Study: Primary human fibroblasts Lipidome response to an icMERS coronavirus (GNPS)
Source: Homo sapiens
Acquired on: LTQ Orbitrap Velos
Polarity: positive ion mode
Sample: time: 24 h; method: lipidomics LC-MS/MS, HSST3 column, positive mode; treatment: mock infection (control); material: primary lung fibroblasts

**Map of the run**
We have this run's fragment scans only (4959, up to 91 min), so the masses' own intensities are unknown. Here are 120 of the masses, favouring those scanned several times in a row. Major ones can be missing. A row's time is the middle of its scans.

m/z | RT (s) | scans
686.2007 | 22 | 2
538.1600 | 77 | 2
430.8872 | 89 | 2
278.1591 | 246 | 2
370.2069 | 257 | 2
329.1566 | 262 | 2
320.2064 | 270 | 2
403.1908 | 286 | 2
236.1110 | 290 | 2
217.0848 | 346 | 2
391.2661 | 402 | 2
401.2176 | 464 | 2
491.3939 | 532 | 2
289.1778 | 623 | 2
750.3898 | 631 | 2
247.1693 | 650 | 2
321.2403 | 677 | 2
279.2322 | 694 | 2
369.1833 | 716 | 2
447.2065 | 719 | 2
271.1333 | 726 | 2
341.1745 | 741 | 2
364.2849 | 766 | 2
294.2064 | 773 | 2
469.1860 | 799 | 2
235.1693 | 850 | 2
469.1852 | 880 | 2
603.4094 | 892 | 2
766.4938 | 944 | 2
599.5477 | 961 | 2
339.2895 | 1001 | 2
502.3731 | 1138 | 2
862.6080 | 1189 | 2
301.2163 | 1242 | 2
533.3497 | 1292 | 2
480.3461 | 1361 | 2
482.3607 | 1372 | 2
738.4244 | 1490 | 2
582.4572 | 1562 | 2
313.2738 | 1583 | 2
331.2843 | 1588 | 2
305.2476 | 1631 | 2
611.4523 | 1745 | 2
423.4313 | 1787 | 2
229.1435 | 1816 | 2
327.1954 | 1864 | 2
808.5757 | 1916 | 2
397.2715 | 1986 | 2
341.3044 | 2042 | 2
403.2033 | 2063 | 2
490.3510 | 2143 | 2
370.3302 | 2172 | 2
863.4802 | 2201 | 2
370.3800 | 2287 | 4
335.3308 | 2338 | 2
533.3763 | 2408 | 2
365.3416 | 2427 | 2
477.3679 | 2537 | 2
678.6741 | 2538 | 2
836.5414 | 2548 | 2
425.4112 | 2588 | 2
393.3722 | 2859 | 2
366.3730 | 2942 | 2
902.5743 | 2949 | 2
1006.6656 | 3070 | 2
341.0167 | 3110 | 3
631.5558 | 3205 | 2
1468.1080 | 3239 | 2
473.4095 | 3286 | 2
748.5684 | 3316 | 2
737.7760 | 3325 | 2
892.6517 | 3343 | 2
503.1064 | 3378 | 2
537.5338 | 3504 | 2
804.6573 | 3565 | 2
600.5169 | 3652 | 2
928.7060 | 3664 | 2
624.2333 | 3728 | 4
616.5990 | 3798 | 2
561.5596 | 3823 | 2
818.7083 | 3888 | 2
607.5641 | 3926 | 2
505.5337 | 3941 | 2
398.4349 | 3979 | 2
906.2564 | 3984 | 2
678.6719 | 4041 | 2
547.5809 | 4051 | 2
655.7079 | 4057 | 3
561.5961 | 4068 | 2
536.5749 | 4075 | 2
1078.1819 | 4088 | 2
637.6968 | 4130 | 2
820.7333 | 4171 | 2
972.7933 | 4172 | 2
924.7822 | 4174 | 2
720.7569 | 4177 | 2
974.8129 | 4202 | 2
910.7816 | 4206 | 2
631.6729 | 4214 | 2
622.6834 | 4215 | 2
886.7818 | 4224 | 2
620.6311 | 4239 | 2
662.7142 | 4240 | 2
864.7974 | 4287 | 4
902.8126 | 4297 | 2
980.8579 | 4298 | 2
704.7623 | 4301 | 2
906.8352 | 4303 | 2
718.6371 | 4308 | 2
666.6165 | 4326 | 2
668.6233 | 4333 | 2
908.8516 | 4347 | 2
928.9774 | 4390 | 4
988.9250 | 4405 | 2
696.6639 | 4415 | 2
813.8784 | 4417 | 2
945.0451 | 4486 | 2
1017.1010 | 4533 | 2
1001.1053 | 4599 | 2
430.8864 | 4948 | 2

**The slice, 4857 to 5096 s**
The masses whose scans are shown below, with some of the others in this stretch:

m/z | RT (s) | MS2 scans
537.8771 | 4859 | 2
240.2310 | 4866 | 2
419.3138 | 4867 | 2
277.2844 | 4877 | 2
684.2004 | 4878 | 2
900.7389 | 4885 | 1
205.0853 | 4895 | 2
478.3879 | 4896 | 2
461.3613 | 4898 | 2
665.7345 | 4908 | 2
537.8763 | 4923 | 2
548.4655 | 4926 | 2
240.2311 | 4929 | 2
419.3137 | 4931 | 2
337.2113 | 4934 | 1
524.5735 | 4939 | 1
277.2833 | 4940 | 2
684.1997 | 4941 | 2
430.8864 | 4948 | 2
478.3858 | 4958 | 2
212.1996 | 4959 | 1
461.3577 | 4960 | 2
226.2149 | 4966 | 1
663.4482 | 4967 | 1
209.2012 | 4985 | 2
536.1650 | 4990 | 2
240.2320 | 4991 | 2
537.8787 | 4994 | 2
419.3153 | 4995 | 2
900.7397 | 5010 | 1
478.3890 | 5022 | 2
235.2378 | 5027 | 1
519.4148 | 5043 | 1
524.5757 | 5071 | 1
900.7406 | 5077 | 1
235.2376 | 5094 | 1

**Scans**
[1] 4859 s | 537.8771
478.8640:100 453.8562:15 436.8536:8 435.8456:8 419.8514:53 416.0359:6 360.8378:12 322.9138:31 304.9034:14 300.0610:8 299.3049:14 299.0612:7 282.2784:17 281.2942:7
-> Reads as inorganic or metal-containing ion.

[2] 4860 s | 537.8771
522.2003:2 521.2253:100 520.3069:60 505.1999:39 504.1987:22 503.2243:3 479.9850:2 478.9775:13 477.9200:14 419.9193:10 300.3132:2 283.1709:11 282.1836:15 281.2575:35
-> Reads as inorganic or metal-containing ion. This scan alone may not settle the call.

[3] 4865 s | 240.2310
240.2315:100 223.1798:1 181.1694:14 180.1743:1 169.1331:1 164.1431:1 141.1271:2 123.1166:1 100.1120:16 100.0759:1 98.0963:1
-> Tentative composition C15H30NO+.
Assigned peaks: 100.1120: C6H14N+; 123.1166: C9H15+; 141.1271: C9H17O+ (loss of C6H13N); 240.2315: C15H30NO+ precursor

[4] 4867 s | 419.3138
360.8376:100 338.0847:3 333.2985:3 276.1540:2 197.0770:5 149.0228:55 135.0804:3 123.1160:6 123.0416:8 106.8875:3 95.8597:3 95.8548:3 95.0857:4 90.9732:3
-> Tentative composition C26H43O4+. This scan alone may not settle the call. Some main peaks are unassigned, so the spectrum may be mixed.

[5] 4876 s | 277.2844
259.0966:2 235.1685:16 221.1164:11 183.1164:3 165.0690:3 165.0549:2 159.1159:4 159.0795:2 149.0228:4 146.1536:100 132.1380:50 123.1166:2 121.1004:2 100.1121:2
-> Small ions: 146.1536 C8H20NO+, 132.1380 C7H18NO+.

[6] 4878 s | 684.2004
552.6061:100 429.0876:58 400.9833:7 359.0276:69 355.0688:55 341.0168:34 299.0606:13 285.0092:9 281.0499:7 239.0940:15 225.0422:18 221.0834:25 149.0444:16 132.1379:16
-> Reads as siloxane background ion.

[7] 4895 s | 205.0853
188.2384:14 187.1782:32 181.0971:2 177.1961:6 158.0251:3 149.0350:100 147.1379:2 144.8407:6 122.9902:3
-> Tentative composition C12H13O3+. This scan alone may not settle the call. Some main peaks are unassigned, so the spectrum may be mixed.

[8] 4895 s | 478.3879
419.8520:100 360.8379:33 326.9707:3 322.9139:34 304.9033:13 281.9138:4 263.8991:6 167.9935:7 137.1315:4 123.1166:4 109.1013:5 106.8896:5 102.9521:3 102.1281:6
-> Tentative composition C29H52NO4+. This ion alone may not settle the call. Some main peaks are unassigned, so the spectrum may be mixed.

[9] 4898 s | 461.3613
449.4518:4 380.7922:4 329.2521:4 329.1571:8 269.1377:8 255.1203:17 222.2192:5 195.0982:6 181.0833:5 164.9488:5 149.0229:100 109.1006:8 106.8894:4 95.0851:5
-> Tentative composition C29H49O4+. This scan alone may not settle the call.
Chance of each structure for C29H48O4 [M+H]+: 1-O-decyl 2-O-undecyl benzene-1,2-dicarboxylate, CCCCCCCCCCCOC(=O)c1ccccc1C(=O)OCCCCCCCCCC 14%; 1-O-decyl 2-O-(9-methyldecyl) benzene-1,2-dicarboxylate, CCCCCCCCCCOC(=O)c1ccccc1C(=O)OCCCCCCCCC(C)C 5%; 2-O-heptan-2-yl 1-O-tetradecyl benzene-1,2-dicarboxylate, CCCCCCCCCCCCCCOC(=O)c1ccccc1C(=O)OC(C)CCCCC 5%; 1-O-hexadecyl 2-O-(3-methylbutyl) benzene-1,2-dicarboxylate, CCCCCCCCCCCCCCCCOC(=O)c1ccccc1C(=O)OCCC(C)C 4%; CCCCCCCCCCCCCOC(=O)c1ccccc1C(=O)OC(C)CCCC(C)C 3%; not listed 69%
Assigned peaks: 95.0851: C7H11+; 109.1006: C8H13+; 149.0229: C8H5O3+

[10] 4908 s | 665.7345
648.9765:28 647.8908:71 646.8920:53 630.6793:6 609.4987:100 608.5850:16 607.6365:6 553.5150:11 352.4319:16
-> Reads as inorganic or metal-containing ion. This scan alone may not settle the call.

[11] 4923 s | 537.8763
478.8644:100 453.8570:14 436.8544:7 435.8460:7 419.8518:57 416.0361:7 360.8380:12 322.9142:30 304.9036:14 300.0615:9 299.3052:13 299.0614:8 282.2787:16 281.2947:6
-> Reads as inorganic or metal-containing ion.

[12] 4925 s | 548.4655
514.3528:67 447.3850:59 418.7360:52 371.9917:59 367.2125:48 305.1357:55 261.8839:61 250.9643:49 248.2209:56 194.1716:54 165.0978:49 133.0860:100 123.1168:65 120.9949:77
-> Tentative composition C34H62NO4+. This scan alone may not settle the call.

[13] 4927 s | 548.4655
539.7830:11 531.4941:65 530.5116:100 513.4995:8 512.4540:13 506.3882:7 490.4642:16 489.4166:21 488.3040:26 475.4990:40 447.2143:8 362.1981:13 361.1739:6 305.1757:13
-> Tentative composition C34H62NO4+. This scan alone may not settle the call.

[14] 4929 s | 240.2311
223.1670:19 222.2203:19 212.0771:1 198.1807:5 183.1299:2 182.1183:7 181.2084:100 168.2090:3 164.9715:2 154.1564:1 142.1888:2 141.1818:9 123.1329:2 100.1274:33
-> Tentative composition C15H30NO+. This scan alone may not settle the call. Some main peaks are unassigned, so the spectrum may be mixed.

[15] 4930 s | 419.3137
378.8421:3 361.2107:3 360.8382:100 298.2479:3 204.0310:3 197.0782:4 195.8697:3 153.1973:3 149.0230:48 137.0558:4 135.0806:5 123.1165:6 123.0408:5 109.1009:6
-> Tentative composition C26H43O4+. This scan alone may not settle the call. Some main peaks are unassigned, so the spectrum may be mixed.

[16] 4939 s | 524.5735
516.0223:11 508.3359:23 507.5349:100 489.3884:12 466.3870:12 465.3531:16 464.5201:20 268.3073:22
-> The ion is C35H74NO+. This scan alone may not settle the call.

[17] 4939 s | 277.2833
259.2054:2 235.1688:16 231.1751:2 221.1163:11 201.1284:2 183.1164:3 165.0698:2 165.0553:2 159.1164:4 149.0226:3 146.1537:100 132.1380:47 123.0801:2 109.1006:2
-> Small ions: 146.1537 C8H20NO+, 132.1380 C7H18NO+.

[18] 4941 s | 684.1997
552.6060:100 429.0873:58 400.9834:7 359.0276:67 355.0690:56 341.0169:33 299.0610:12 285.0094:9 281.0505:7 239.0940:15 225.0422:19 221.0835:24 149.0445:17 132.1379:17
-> Reads as siloxane background ion.

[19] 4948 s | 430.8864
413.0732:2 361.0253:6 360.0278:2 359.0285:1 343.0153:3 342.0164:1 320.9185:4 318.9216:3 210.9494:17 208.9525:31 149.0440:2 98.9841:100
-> Reads as inorganic or metal-containing ion.

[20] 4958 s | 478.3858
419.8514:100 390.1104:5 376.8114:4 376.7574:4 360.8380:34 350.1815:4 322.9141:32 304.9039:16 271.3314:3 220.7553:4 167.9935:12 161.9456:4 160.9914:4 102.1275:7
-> Tentative composition C29H52NO4+. This scan alone may not settle the call. Some main peaks are unassigned, so the spectrum may be mixed.

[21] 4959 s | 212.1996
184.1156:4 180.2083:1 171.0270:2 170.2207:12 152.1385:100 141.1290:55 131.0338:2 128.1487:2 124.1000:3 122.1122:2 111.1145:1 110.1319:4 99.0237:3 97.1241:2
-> Tentative composition C13H26NO+. This scan alone may not settle the call. Some main peaks are unassigned, so the spectrum may be mixed.

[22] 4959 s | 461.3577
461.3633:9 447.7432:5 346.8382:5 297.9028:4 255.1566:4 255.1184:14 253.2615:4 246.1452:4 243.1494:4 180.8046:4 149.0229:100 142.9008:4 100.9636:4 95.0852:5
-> Ion C29H49O4+, likely [M+H]+ of C29H48O4; structure open. This scan alone may not settle the call.
Chance of each structure for C29H48O4 [M+H]+: 1-O-decyl 2-O-undecyl benzene-1,2-dicarboxylate, CCCCCCCCCCCOC(=O)c1ccccc1C(=O)OCCCCCCCCCC 20%; CCCCCCCCCCCCCCOC(=O)c1ccccc1C(=O)OC(C(C)C)C(C)C 3%; 2-O-heptan-2-yl 1-O-tetradecyl benzene-1,2-dicarboxylate, CCCCCCCCCCCCCCOC(=O)c1ccccc1C(=O)OC(C)CCCCC 3%; not listed 74%
Assigned peaks: 95.0852: C7H11+; 149.0229: C8H5O3+; 255.1566: C14H23O4+; 461.3633: C29H49O4+ precursor

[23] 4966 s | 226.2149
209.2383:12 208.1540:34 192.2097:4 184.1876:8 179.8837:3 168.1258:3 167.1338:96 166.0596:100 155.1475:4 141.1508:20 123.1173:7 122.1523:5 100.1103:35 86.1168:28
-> Tentative composition C14H28NO+. This scan alone may not settle the call. Some main peaks are unassigned, so the spectrum may be mixed.

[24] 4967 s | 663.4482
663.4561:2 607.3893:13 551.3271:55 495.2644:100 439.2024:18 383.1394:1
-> Neutral formula C42H63O4P ([M+H]+); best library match Tris(2,4-di-tert-butylphenyl)phosphate, SMILES CC(C)(C)c1ccc(OP(=O)(Oc2ccc(C(C)(C)C)cc2C(C)(C)C)Oc2ccc(C(C)(C)C)cc2C(C)(C)C)c(C(C)(C)C)c1.
Assigned peaks: 383.1394: C22H24O4P+; 439.2024: C26H32O4P+; 495.2644: C30H40O4P+; 551.3271: C34H48O4P+; 607.3893: C38H56O4P+ (loss of C4H8); 663.4561: C42H64O4P+ precursor

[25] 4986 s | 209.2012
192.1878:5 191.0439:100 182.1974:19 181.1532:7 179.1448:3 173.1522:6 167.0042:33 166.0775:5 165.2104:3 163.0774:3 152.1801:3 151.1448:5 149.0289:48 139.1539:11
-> The ion is C13H25N2+. This scan alone may not settle the call. Some main peaks are unassigned, so the spectrum may be mixed.

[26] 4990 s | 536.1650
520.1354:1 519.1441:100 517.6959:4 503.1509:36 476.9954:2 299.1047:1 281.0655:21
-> Reads as siloxane background ion. This scan alone may not settle the call.

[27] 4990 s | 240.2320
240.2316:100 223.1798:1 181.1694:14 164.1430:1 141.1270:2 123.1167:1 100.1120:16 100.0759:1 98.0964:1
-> Tentative composition C15H30NO+.
Assigned peaks: 98.0964: C6H12N+; 100.0759: C5H10NO+; 100.1120: C6H14N+; 123.1167: C9H15+; 141.1270: C9H17O+ (loss of C6H13N); 240.2316: C15H30NO+ precursor

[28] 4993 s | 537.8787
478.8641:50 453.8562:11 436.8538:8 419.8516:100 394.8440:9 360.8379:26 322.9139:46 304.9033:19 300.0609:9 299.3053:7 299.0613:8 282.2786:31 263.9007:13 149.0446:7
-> Reads as inorganic or metal-containing ion.

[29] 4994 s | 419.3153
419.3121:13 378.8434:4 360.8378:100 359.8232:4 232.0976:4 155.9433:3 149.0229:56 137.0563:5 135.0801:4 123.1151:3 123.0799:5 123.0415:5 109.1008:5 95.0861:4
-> Ion C26H43O4+, likely [M+H]+ of C26H42O4; structure open. Some main peaks are unassigned, so the spectrum may be mixed.

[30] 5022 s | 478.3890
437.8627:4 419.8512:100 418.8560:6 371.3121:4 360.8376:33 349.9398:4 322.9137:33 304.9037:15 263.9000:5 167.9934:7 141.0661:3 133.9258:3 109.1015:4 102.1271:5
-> Tentative composition C29H52NO4+. This scan alone may not settle the call. Some main peaks are unassigned, so the spectrum may be mixed.

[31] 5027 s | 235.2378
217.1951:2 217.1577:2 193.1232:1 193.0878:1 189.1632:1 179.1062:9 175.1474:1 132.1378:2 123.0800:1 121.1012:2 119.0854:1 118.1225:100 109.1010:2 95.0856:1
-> The ion is C12H31N2O2+.
Assigned peaks: 118.1225: C6H16NO+

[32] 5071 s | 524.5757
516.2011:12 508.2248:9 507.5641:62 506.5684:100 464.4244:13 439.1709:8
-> The ion is C35H74NO+.
Chance of each structure for C35H73NO [M+H]+: 18-(heptadecylamino)octadecan-7-ol, CCCCCCCCCCCCCCCCCNCCCCCCCCCCCC(O)CCCCCC 13%; N-heptadecyl-N-octadecylhydroxylamine, CCCCCCCCCCCCCCCCCCN(O)CCCCCCCCCCCCCCCCC 3%; not listed 84%
Assigned peaks: 506.5684: C35H72N+ (loss of H2O)

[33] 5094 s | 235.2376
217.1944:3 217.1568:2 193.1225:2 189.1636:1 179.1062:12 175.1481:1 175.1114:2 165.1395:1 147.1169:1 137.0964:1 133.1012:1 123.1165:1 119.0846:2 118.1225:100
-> The ion is C12H31N2O2+.
Assigned peaks: 118.1225: C6H16NO+

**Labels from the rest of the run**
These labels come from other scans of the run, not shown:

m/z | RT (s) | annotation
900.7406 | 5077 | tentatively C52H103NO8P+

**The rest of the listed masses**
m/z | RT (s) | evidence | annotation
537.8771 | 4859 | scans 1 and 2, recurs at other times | probably an inorganic or metal-containing ion (perhaps background, or a peak's tail)
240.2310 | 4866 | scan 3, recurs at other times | tentatively C15H30NO+ (perhaps background, or a peak's tail)
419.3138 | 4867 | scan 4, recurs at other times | tentatively C26H43O4+ (the spectrum may be mixed) (perhaps background, or a peak's tail)
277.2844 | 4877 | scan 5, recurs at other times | not assigned (perhaps background, or a peak's tail)
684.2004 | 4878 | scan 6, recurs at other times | probably a siloxane background ion (perhaps background, or a peak's tail)
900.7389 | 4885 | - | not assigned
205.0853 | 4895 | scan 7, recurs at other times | tentatively C12H13O3+ (the spectrum may be mixed) (perhaps background, or a peak's tail)
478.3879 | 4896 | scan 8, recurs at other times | tentatively C29H52NO4+ (the spectrum may be mixed) (perhaps background, or a peak's tail)
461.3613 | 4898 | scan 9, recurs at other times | tentatively C29H49O4+ (perhaps background, or a peak's tail)
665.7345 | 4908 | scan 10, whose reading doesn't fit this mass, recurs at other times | not assigned (perhaps background, or a peak's tail)
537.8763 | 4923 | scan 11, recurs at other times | probably an inorganic or metal-containing ion (perhaps background, or a peak's tail)
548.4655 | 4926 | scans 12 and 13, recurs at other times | tentatively C34H62NO4+ (perhaps background, or a peak's tail)
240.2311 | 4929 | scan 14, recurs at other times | tentatively C15H30NO+ (the spectrum may be mixed) (perhaps background, or a peak's tail)
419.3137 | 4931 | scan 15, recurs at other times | tentatively C26H43O4+ (the spectrum may be mixed) (perhaps background, or a peak's tail)
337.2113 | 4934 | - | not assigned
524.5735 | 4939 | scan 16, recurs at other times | probably C35H74NO+ (perhaps background, or a peak's tail)
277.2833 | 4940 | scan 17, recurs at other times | not assigned (perhaps background, or a peak's tail)
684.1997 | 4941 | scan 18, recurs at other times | probably a siloxane background ion (perhaps background, or a peak's tail)
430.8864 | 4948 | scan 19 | probably an inorganic or metal-containing ion
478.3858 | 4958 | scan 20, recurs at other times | tentatively C29H52NO4+ (the spectrum may be mixed) (perhaps background, or a peak's tail)
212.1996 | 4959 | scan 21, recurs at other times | tentatively C13H26NO+ (the spectrum may be mixed) (perhaps background, or a peak's tail)
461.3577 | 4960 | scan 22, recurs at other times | probably C29H48O4 [M+H]+ (perhaps background, or a peak's tail)
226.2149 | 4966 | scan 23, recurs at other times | tentatively C14H28NO+ (the spectrum may be mixed) (perhaps background, or a peak's tail)
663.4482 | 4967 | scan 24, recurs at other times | putatively Tris(2,4-di-tert-butylphenyl)phosphate, C42H63O4P [M+H]+, usually a lab contaminant (perhaps background, or a peak's tail)
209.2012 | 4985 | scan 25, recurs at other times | probably C13H25N2+ (the spectrum may be mixed) (perhaps background, or a peak's tail)
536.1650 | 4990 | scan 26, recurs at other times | probably a siloxane background ion (perhaps background, or a peak's tail)
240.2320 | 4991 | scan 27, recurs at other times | tentatively C15H30NO+ (perhaps background, or a peak's tail)
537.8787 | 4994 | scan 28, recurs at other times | probably an inorganic or metal-containing ion (perhaps background, or a peak's tail)
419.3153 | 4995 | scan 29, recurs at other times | probably C26H42O4 [M+H]+ (the spectrum may be mixed) (perhaps background, or a peak's tail)
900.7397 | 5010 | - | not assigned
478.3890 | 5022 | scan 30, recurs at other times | tentatively C29H52NO4+ (the spectrum may be mixed) (perhaps background, or a peak's tail)
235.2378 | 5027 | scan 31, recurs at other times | C12H31N2O2+ (perhaps background, or a peak's tail)
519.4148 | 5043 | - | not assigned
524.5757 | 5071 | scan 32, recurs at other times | C35H74NO+ (perhaps background, or a peak's tail)
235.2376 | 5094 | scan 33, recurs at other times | C12H31N2O2+ (perhaps background, or a peak's tail)